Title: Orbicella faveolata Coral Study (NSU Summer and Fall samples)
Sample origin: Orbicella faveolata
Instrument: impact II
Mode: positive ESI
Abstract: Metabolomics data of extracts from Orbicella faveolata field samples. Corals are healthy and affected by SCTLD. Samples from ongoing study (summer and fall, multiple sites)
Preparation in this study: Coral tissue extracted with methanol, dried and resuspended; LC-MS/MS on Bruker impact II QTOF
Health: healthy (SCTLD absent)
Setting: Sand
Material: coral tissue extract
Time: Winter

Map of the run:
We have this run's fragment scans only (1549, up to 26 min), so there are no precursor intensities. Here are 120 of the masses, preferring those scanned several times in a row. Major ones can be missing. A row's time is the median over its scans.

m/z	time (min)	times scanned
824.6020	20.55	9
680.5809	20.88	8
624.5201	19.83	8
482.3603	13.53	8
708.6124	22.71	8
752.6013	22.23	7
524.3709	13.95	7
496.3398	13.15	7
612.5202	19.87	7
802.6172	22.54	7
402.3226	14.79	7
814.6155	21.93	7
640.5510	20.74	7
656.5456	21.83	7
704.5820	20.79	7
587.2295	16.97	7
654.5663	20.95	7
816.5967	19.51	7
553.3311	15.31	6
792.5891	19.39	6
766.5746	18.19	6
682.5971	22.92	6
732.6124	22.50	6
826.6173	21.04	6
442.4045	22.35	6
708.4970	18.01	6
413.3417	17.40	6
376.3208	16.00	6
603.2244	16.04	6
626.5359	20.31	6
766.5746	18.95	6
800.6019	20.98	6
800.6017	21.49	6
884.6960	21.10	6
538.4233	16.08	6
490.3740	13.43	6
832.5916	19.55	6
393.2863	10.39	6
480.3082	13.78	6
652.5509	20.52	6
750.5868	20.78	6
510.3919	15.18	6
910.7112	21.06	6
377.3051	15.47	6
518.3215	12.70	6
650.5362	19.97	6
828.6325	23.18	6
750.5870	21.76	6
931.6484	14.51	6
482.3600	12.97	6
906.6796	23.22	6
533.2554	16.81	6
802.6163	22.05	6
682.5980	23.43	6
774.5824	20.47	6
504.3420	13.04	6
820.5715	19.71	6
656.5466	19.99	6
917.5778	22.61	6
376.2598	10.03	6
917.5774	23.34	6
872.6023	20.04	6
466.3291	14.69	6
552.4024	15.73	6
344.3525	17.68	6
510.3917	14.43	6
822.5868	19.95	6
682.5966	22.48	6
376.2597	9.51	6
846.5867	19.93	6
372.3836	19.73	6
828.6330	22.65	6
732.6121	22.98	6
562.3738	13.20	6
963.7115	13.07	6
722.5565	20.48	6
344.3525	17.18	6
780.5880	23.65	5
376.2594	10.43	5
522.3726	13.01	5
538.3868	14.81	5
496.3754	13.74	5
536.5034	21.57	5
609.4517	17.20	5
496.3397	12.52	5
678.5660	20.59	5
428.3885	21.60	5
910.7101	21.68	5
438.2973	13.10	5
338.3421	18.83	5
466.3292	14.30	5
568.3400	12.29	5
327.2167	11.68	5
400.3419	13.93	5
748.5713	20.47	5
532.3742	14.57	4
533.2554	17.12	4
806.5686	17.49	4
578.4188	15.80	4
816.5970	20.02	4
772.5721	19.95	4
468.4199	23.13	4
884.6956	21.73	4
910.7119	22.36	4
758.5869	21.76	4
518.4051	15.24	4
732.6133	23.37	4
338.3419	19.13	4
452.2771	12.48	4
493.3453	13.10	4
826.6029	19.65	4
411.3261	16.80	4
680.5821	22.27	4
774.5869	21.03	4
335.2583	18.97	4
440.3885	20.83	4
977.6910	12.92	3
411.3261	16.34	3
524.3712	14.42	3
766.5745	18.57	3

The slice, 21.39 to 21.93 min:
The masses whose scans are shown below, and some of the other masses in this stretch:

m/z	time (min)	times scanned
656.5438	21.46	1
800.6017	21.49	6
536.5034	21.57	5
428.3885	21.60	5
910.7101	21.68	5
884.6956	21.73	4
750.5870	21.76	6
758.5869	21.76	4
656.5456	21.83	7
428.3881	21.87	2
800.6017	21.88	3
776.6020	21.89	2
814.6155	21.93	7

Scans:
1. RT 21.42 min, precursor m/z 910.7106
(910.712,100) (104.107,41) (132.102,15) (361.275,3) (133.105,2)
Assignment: Ion formula probably C56H96NO8+.
Peak assignments: 910.712: C56H96NO8+ (precursor); 361.275: C23H37O3+; 132.102: C6H14NO2+; 104.107: C5H14NO+

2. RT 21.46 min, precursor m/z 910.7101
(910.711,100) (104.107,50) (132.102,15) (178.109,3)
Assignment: Ion formula probably C56H96NO8+.
Peak assignments: 910.711: C56H96NO8+ (precursor); 132.102: C6H14NO2+; 104.107: C5H14NO+

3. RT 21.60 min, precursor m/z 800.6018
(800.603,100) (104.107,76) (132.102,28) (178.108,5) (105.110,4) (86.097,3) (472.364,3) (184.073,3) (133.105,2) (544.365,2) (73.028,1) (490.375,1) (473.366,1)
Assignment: Ion formula probably C48H82NO8+.
Peak assignments: 800.603: C48H82NO8+ (precursor); 178.108: C7H16NO4+; 132.102: C6H14NO2+; 104.107: C5H14NO+; 86.097: C5H12N+

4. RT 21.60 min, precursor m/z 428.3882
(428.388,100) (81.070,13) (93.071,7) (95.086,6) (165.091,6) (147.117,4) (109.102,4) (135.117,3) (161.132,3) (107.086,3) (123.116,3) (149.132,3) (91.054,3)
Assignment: Ion formula probably C29H50NO+. This scan alone may not settle the call.
Peak assignments: 428.388: C29H50NO+ (precursor); 161.132: C12H17+; 149.132: C11H17+; 147.117: C11H15+; 135.117: C10H15+; 123.116: C9H15+; 109.102: C8H13+; 107.086: C8H11+; 95.086: C7H11+; 93.071: C7H9+; 91.054: C7H7+; 81.070: C6H9+

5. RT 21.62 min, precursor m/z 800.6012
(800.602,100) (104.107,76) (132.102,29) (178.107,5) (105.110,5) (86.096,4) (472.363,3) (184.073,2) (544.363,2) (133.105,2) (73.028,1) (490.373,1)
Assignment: Ion formula probably C48H82NO8+.
Peak assignments: 800.602: C48H82NO8+ (precursor); 472.363: C26H50NO6+; 178.107: C7H16NO4+; 132.102: C6H14NO2+; 104.107: C5H14NO+; 86.096: C5H12N+

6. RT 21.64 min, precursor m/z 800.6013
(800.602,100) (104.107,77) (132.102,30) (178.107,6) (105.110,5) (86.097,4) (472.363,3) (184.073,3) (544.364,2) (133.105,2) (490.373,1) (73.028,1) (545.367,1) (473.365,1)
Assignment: Ion formula probably C48H82NO8+.
Peak assignments: 800.602: C48H82NO8+ (precursor); 178.107: C7H16NO4+; 132.102: C6H14NO2+; 104.107: C5H14NO+; 86.097: C5H12N+

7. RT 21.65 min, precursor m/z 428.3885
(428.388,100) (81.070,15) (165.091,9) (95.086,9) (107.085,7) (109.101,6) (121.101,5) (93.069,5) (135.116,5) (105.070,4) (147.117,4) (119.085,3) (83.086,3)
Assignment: Ion formula probably C29H50NO+. This scan alone may not settle the call.
Peak assignments: 428.388: C29H50NO+ (precursor); 147.117: C11H15+; 135.116: C10H15+; 121.101: C9H13+; 119.085: C9H11+; 109.101: C8H13+; 107.085: C8H11+; 105.070: C8H9+; 95.086: C7H11+; 93.069: C7H9+; 83.086: C6H11+; 81.070: C6H9+

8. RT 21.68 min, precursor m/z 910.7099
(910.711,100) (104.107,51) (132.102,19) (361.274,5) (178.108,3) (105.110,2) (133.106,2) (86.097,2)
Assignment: Ion formula probably C56H96NO8+.
Peak assignments: 910.711: C56H96NO8+ (precursor); 361.274: C23H37O3+; 178.108: C7H16NO4+; 132.102: C6H14NO2+; 104.107: C5H14NO+

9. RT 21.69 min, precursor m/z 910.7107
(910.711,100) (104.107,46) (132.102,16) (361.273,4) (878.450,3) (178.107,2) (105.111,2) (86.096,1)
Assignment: Ion formula probably C56H96NO8+.
Peak assignments: 910.711: C56H96NO8+ (precursor); 361.273: C23H37O3+; 178.107: C7H16NO4+; 132.102: C6H14NO2+; 104.107: C5H14NO+

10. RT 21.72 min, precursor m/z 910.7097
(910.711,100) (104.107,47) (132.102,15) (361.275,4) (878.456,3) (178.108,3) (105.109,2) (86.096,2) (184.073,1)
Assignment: Ion formula probably C56H96NO8+.
Peak assignments: 910.711: C56H96NO8+ (precursor); 361.275: C23H37O3+; 178.108: C7H16NO4+; 132.102: C6H14NO2+; 104.107: C5H14NO+; 86.096: C5H12N+

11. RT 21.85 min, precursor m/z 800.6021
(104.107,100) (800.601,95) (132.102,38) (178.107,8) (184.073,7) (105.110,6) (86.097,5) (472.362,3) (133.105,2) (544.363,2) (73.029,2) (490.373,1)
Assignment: Ion formula probably C48H82NO8+.
Peak assignments: 800.601: C48H82NO8+ (precursor); 178.107: C7H16NO4+; 132.102: C6H14NO2+; 104.107: C5H14NO+; 86.097: C5H12N+

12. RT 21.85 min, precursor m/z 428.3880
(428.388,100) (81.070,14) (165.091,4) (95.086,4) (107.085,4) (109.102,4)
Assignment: The ion is C29H50NO+. This scan alone may not settle the call.
Peak assignments: 428.388: C29H50NO+ (precursor); 107.085: C8H11+; 95.086: C7H11+; 81.070: C6H9+

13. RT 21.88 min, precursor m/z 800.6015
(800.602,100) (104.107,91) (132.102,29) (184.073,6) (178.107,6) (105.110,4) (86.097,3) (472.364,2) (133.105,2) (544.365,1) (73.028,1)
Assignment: Ion formula probably C48H82NO8+.
Peak assignments: 800.602: C48H82NO8+ (precursor); 178.107: C7H16NO4+; 132.102: C6H14NO2+; 104.107: C5H14NO+

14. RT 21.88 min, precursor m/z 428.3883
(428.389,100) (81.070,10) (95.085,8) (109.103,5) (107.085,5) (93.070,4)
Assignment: The ion is C29H50NO+. This scan alone may not settle the call.
Peak assignments: 428.389: C29H50NO+ (precursor); 107.085: C8H11+; 95.085: C7H11+; 93.070: C7H9+; 81.070: C6H9+

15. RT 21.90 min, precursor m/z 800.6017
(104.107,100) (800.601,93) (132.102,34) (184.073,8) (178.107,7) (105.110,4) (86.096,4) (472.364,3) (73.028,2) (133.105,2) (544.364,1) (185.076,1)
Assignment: Ion formula probably C48H82NO8+.
Peak assignments: 800.601: C48H82NO8+ (precursor); 178.107: C7H16NO4+; 132.102: C6H14NO2+; 104.107: C5H14NO+; 86.096: C5H12N+

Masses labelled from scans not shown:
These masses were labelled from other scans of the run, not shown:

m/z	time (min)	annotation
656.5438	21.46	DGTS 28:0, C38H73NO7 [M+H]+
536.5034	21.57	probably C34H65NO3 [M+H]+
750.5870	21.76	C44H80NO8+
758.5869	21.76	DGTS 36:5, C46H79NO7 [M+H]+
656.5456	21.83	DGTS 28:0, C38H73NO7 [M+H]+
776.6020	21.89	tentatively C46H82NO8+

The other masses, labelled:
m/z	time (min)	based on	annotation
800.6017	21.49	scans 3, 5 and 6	tentatively C48H82NO8+
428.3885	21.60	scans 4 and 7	tentatively C29H50NO+
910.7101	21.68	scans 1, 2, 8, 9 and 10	tentatively C56H96NO8+
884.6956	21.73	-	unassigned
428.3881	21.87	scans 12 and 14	probably C29H50NO+
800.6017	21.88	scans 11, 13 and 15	tentatively C48H82NO8+
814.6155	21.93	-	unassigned